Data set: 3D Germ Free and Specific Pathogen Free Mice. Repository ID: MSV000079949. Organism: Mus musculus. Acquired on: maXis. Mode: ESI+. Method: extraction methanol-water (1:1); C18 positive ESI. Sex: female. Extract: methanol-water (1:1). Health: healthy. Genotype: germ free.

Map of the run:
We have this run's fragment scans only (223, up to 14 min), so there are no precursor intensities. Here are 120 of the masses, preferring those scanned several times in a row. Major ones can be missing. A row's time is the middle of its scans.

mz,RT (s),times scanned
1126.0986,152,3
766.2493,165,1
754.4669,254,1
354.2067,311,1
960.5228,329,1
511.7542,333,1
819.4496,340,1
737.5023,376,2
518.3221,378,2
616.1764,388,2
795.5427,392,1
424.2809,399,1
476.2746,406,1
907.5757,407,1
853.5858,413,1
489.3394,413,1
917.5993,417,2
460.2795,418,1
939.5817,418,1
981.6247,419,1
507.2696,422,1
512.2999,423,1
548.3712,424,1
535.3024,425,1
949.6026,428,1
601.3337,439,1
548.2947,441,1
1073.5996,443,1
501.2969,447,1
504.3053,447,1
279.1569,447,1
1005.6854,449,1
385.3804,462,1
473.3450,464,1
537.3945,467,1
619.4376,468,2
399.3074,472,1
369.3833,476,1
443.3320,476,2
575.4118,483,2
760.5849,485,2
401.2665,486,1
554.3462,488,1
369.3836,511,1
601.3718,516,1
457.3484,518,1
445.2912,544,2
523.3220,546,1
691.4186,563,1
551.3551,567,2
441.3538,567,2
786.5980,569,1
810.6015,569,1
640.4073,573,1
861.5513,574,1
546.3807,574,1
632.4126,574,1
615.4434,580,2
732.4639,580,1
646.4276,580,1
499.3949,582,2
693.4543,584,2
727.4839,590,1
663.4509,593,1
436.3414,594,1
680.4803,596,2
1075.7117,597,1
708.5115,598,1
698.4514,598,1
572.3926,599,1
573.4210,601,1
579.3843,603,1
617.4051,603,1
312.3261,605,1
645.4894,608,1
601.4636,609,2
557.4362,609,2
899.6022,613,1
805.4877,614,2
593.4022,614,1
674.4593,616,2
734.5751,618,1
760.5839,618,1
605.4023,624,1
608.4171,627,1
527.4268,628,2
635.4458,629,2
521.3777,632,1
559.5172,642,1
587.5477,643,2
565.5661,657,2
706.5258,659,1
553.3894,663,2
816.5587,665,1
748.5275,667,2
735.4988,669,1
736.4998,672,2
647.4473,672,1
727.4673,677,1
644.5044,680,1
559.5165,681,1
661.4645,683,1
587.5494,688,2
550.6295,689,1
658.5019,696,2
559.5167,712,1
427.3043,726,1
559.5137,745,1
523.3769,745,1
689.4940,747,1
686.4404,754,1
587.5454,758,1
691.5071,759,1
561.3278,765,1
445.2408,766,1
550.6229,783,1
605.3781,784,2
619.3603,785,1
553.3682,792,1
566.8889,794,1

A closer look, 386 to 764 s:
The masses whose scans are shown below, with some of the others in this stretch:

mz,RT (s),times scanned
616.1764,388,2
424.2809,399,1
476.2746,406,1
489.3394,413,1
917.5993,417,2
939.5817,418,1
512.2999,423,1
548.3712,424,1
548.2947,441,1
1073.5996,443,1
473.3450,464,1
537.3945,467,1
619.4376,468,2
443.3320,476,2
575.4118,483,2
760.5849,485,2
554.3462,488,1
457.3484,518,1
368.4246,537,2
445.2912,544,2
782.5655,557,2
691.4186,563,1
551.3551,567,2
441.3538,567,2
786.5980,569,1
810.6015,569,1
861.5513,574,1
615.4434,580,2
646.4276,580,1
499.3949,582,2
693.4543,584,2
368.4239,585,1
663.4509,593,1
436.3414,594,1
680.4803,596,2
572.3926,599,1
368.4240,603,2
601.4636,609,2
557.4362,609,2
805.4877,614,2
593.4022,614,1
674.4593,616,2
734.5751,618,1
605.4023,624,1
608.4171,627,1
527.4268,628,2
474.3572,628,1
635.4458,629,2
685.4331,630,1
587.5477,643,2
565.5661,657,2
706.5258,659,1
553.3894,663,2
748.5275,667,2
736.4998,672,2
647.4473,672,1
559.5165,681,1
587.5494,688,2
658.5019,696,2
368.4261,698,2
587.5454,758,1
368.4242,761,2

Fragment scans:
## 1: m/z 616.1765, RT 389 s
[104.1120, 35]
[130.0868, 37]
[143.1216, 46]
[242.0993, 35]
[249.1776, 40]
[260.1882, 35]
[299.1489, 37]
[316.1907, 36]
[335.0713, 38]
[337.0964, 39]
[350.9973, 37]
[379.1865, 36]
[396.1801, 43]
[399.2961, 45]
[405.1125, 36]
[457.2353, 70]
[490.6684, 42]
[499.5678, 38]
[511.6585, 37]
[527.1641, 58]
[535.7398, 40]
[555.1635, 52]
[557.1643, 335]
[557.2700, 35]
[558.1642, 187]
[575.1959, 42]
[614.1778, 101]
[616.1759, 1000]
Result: Small ions: 130.0868 C6H12NO2+. Formula: undetermined. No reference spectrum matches.

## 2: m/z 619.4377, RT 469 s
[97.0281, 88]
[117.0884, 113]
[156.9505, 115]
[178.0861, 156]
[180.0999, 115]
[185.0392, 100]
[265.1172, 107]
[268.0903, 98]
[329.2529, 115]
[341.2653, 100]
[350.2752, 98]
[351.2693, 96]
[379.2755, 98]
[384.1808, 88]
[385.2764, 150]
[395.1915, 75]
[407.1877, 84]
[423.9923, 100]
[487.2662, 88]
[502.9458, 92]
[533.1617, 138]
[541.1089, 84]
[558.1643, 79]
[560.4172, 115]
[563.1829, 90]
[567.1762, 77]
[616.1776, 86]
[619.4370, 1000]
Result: Tentative composition C31H64NaO10+. This ion alone may not settle the call.

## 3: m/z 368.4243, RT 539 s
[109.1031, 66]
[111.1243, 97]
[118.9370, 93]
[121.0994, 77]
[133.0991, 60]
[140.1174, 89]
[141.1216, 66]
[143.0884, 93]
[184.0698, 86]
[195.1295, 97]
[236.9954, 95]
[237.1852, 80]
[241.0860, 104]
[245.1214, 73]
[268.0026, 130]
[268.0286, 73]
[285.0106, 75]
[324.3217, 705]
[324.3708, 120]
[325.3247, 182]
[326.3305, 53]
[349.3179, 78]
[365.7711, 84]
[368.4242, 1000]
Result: Tentative composition C25H54N+. A better scan would help confirm this. Some main peaks are unassigned, so the spectrum may be mixed.

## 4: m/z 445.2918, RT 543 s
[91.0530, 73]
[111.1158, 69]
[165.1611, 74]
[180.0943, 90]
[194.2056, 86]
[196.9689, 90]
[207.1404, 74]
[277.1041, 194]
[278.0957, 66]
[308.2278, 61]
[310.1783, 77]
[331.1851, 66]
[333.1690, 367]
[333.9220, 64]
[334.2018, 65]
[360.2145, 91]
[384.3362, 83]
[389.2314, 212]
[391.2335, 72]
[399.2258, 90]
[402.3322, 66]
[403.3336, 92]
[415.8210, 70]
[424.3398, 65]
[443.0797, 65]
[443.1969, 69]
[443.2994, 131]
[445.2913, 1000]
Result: Tentative composition C25H42NaO5+. This ion alone may not settle the call.

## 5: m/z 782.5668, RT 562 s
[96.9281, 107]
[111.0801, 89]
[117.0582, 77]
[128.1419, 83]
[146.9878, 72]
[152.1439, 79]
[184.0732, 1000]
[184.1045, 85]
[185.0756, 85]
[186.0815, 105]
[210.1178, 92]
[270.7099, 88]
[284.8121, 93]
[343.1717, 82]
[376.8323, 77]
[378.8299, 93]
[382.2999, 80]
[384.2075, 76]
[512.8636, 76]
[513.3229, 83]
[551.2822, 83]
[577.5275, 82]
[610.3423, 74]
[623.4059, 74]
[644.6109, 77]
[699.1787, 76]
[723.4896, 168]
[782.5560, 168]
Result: C44H81NO8P+; most likely C44H80NO8P as [M+H]+. No structure assigned. Class: Glycerophospholipids.
Assigned peaks:
  623.4059 C35H60O7P+ (loss of C9H21NO)
  184.0732 C5H15NO4P+
  152.1439 C10H18N+
  111.0801 C7H11O+

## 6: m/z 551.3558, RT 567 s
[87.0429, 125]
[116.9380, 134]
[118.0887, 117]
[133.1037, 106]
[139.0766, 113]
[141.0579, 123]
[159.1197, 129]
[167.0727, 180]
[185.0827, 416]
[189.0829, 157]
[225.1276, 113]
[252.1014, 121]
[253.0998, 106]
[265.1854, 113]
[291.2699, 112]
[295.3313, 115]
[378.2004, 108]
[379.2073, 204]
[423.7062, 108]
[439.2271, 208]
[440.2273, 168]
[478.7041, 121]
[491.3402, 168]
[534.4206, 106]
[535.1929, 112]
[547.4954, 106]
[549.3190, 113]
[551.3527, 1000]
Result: Tentative composition C29H52NaO8+. A better scan would help confirm this.

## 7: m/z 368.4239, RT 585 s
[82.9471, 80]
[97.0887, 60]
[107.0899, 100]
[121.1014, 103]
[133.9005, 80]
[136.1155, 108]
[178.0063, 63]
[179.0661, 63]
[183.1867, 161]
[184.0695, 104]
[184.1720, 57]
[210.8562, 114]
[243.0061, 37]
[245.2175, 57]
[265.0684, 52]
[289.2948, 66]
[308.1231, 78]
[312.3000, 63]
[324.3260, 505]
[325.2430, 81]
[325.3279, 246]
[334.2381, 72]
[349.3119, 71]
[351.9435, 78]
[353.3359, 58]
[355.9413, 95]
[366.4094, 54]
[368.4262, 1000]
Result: Tentative composition C25H54N+. A better scan would help confirm this. Some main peaks are unassigned, so the spectrum may be mixed.

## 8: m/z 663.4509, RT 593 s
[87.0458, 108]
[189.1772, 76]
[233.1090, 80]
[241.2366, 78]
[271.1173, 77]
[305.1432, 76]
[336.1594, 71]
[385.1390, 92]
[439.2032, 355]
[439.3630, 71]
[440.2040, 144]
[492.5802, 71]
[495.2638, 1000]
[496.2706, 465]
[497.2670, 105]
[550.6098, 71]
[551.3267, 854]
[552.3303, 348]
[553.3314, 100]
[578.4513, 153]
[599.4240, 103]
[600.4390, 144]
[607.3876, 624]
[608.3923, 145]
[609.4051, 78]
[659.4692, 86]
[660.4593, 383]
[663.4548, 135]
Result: [M+H]+ of C42H63O4P. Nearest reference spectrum Tris(2,4-di-tert-butylphenyl)phosphate, CC(C)(C)c1ccc(OP(=O)(Oc2ccc(C(C)(C)C)cc2C(C)(C)C)Oc2ccc(C(C)(C)C)cc2C(C)(C)C)c(C(C)(C)C)c1; the fit is partial, so an isomer is as likely.
Assigned peaks:
  663.4548 C42H64O4P+ precursor
  607.3876 C38H56O4P+ (loss of C4H8)
  551.3267 C34H48O4P+ (loss of C8H16)
  496.2706 C30H41O4P+•
  495.2638 C30H40O4P+ (loss of C12H24)
  439.2032 C26H32O4P+

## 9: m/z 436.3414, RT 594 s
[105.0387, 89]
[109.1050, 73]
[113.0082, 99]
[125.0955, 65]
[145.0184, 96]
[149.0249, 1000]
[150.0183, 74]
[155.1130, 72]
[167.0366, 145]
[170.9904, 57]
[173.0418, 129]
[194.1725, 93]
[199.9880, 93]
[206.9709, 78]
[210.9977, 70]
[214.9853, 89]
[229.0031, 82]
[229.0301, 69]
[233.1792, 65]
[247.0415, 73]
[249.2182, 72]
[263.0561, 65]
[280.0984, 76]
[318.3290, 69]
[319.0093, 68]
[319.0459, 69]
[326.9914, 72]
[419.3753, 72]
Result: Tentative composition C26H46NO4+.

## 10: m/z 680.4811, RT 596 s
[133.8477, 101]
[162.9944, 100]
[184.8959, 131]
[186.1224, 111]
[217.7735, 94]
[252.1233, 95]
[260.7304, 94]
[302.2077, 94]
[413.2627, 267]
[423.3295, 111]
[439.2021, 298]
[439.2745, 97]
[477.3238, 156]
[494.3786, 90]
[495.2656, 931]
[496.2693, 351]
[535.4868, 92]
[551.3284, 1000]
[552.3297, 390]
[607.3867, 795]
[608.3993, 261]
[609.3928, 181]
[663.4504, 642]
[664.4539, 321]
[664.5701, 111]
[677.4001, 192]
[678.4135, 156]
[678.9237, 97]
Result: Appears at about the same time as scan 8, and the two masses fit one molecule, C42H63O4P, as [M+H]+ there and [M+NH4]+ here. Likely Tris(2,4-di-tert-butylphenyl)phosphate, CC(C)(C)c1ccc(OP(=O)(Oc2ccc(C(C)(C)C)cc2C(C)(C)C)Oc2ccc(C(C)(C)C)cc2C(C)(C)C)c(C(C)(C)C)c1 (C42H63O4P, [M+NH4]+). Class: Organic phosphoric acids and derivatives.
Candidates for C42H63O4P [M+NH4]+, with the chance of each:
  Tris(2,4-di-tert-butylphenyl)phosphate, CC(C)(C)c1ccc(OP(=O)(Oc2ccc(C(C)(C)C)cc2C(C)(C)C)Oc2ccc(C(C)(C)C)cc2C(C)(C)C)c(C(C)(C)C)c1, p=82%
  not listed, p=18%
Assigned peaks:
  663.4504 C42H64O4P+ (loss of NH3)
  608.3993 C38H57O4P+•
  551.3284 C34H48O4P+ (loss of C8H19N)
  535.4868 C38H63O+ (loss of C4H4NO3P)
  495.2656 C30H40O4P+ (loss of C12H27N)
  494.3786 C29H53NO3P+ (loss of C13H14O)
  439.2021 C26H32O4P+

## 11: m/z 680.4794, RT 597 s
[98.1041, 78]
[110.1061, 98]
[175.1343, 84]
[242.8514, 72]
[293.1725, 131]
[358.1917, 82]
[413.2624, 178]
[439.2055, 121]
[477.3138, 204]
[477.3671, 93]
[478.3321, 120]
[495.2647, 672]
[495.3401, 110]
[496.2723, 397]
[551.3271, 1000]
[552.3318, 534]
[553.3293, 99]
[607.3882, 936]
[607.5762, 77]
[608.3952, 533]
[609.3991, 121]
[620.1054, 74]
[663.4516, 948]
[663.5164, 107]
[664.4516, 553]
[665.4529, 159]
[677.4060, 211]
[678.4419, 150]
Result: Comes out with scan 8, and the two masses fit one molecule, C42H63O4P, as [M+H]+ there and [M+NH4]+ here. That would make the ion C42H67NO4P+.
Assigned peaks:
  664.4516 C41H63NO4P+ (loss of CH4)
  663.4516 C42H64O4P+ (loss of NH3)
  608.3952 C38H57O4P+•
  607.3882 C38H56O4P+ (loss of C4H11N)
  551.3271 C34H48O4P+ (loss of C8H19N)
  496.2723 C30H41O4P+•
  495.2647 C30H40O4P+ (loss of C12H27N)
  477.3138 C28H46O4P+
  439.2055 C26H32O4P+

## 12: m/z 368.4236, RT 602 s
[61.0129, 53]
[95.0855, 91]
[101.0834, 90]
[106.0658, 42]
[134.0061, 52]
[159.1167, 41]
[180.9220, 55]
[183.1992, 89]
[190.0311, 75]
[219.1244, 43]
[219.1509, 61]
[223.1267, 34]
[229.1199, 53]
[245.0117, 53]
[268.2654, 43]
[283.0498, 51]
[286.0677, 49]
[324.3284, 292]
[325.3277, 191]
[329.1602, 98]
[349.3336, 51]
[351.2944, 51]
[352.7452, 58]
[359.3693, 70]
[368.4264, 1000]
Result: Tentative composition C25H54N+. A better scan would help confirm this.

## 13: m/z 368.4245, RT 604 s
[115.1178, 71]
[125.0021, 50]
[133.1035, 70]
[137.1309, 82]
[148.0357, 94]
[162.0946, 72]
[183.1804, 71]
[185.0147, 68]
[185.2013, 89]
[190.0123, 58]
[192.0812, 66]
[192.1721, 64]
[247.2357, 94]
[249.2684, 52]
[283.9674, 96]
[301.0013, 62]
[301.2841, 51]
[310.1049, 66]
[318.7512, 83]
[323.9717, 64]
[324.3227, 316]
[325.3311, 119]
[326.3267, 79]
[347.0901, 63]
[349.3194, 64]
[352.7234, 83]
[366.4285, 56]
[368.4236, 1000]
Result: Tentative composition C25H54N+.

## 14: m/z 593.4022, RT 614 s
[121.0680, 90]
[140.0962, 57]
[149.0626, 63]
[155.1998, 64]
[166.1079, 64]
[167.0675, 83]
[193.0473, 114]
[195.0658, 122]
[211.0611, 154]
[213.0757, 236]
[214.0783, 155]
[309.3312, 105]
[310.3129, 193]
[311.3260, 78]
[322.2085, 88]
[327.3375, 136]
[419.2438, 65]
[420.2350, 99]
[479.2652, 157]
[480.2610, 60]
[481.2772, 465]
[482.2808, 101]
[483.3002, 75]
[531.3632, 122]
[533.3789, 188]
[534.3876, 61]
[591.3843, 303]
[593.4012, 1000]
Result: Tentative composition C32H58NaO8+.

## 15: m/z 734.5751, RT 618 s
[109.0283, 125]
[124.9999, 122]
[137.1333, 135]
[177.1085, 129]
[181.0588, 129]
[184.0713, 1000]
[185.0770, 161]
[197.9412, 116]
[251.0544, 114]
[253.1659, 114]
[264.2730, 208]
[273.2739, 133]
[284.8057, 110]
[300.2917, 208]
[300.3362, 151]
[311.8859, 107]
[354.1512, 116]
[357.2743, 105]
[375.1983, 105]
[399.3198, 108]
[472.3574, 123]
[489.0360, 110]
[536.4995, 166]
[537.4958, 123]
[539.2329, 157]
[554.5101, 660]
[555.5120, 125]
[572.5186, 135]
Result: Neutral losses: C6H12O6 to 554.5101. Small ions: 137.1333 C10H17+. Formula: undetermined. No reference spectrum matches.

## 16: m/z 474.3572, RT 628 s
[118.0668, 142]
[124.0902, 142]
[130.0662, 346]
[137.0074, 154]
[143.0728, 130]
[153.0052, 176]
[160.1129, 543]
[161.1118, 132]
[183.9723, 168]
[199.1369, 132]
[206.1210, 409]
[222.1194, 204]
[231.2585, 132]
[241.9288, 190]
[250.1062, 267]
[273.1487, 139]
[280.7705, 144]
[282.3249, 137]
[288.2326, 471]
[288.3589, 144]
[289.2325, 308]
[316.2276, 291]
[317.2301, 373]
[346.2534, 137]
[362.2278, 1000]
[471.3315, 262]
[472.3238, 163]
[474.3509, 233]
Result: Tentative composition C29H48NO4+. Some main peaks are unassigned, so the spectrum may be mixed.

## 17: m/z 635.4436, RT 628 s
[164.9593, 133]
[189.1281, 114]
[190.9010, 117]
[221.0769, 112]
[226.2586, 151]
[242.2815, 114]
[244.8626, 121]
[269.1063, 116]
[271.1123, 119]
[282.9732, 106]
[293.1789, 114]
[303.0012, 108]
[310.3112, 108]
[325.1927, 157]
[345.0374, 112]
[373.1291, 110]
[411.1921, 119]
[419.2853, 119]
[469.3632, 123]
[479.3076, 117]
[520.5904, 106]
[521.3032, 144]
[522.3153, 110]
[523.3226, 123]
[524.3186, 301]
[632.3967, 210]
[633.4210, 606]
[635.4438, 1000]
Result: Formula: undetermined. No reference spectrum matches.

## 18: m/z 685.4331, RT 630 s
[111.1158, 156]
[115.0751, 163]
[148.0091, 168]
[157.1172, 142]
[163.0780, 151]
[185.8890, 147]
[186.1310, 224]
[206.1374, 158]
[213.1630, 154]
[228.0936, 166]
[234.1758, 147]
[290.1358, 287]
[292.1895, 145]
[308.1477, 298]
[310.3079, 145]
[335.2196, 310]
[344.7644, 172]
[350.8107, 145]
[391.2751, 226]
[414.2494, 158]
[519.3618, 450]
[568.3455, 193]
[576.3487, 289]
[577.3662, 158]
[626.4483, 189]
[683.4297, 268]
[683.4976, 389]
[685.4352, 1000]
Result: Composition C42H63NaO4P+; not identified further. This ion alone may not settle the call.

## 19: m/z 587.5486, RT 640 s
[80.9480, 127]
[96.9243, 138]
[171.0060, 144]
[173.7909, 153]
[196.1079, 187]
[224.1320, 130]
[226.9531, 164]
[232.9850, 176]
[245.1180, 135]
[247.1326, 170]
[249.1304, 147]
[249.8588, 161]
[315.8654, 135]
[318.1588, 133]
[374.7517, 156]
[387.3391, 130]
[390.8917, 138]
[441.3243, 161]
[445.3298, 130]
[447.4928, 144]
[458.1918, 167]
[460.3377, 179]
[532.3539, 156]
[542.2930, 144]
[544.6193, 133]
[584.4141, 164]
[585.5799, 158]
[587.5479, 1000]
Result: Tentative composition C36H72N2NaO2+. This ion alone may not settle the call. Some main peaks are unassigned, so the spectrum may be mixed.

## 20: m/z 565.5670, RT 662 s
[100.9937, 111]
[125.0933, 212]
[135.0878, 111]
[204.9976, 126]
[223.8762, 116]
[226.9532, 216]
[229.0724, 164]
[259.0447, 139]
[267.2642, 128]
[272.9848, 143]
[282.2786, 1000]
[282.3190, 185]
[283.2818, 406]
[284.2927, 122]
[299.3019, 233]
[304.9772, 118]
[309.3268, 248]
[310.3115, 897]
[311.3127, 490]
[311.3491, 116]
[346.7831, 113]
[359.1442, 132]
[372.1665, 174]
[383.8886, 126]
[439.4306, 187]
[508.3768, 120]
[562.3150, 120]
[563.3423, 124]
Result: Tentative composition C36H73N2O2+. Some main peaks are unassigned, so the spectrum may be mixed.

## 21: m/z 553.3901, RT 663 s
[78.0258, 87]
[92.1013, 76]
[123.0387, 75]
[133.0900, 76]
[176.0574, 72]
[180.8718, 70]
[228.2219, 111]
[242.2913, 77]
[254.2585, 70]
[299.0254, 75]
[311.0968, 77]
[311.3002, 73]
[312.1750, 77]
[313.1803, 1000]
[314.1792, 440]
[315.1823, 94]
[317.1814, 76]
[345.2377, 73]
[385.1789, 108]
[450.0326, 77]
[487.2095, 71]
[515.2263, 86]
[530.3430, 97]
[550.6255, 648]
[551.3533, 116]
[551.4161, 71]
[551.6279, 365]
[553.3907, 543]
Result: Tentative composition C30H58NaO5S+. A better scan would help confirm this. Some main peaks are unassigned, so the spectrum may be mixed.

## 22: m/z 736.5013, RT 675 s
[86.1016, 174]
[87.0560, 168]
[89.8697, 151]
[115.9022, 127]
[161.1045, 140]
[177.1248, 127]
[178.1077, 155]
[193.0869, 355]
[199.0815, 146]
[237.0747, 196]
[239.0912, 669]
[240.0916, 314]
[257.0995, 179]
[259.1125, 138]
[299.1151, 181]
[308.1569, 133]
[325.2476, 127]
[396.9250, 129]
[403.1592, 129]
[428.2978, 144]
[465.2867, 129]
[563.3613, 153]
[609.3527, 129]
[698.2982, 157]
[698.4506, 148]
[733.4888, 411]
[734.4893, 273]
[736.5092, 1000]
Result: Small ions: 87.0560 C3H7N2O+. Formula: undetermined. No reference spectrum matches.

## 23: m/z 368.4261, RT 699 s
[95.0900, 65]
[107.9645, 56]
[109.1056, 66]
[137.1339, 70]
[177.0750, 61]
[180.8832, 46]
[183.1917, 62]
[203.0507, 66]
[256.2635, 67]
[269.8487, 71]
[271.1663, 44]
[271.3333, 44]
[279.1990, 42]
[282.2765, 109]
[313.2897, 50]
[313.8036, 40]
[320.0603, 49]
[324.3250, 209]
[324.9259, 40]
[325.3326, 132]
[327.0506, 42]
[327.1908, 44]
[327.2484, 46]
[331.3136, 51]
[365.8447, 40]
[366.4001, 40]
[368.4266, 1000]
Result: Tentative composition C25H54N+. A better scan would help confirm this.

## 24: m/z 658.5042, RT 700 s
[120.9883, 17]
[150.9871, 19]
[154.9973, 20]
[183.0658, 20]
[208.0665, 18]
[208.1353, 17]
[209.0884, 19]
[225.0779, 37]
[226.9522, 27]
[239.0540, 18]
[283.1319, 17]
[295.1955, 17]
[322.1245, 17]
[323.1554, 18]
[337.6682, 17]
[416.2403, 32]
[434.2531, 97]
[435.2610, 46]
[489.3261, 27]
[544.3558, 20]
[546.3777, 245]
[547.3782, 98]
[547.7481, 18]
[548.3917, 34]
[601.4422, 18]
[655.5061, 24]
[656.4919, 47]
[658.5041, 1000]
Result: Candidate ion formulas, none certain: C40H68NO6+, score 0.33. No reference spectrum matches.

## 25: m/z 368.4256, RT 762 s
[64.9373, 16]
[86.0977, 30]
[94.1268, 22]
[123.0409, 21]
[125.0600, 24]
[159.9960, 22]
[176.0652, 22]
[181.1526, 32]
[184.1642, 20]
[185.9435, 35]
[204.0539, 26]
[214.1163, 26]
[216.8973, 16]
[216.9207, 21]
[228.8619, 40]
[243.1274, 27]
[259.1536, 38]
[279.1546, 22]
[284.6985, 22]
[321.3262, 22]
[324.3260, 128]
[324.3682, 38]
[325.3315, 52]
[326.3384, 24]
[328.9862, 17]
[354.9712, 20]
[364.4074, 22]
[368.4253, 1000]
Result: Tentative composition C25H54N+. A better scan would help confirm this.

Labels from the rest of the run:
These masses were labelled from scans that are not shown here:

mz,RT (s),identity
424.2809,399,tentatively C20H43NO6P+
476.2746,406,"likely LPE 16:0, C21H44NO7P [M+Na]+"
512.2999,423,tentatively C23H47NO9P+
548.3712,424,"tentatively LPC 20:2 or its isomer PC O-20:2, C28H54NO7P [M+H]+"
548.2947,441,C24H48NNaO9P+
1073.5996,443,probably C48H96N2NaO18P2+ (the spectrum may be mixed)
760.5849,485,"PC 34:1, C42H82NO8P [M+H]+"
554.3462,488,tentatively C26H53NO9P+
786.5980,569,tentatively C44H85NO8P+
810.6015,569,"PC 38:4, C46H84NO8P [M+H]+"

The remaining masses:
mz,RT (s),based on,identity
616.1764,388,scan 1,unlabelled
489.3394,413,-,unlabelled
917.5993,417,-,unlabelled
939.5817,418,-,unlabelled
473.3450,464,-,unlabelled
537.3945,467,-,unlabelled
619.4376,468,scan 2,tentatively C31H64NaO10+
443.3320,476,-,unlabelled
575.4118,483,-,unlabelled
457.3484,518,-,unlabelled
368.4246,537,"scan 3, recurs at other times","tentatively C25H54N+ (the spectrum may be mixed) (perhaps background, or a peak's tail)"
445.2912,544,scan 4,tentatively C25H42NaO5+
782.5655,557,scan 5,probably C44H80NO8P [M+H]+
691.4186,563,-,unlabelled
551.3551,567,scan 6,tentatively C29H52NaO8+
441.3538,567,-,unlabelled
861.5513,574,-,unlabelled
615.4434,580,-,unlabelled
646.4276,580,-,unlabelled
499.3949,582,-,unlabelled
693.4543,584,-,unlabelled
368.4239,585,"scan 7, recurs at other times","tentatively C25H54N+ (the spectrum may be mixed) (perhaps background, or a peak's tail)"
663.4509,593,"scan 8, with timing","probably [M+H]+ of the molecule that gives 680.4803 (likely Tris(2,4-di-tert-butylphenyl)phosphate), usually a lab contaminant"
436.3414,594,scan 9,tentatively C26H46NO4+
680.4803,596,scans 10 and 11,"likely Tris(2,4-di-tert-butylphenyl)phosphate, C42H63O4P [M+NH4]+, usually a lab contaminant"
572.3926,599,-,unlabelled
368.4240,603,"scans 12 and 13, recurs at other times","tentatively C25H54N+ (perhaps background, or a peak's tail)"
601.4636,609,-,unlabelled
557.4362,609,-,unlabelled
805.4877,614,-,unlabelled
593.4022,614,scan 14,tentatively C32H58NaO8+
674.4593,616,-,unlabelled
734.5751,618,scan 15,unlabelled
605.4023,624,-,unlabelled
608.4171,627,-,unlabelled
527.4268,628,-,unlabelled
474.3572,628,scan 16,tentatively C29H48NO4+ (the spectrum may be mixed)
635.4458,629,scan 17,unlabelled
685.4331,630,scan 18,probably C42H63NaO4P+
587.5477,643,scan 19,tentatively C36H72N2NaO2+ (the spectrum may be mixed)
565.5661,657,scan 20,tentatively C36H73N2O2+ (the spectrum may be mixed)
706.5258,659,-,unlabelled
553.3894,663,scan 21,tentatively C30H58NaO5S+ (the spectrum may be mixed)
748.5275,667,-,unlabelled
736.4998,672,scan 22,unlabelled
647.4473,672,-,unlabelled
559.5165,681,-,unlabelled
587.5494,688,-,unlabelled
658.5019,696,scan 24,unlabelled
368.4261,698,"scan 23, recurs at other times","tentatively C25H54N+ (perhaps background, or a peak's tail)"
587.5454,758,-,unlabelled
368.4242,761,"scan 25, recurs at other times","tentatively C25H54N+ (perhaps background, or a peak's tail)"

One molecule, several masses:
- At 596 s, 2 masses probably come from one molecule, likely Tris(2,4-di-tert-butylphenyl)phosphate (C42H63O4P), usually a lab contaminant: 680.4803 [M+NH4]+ and 663.4509 [M+H]+.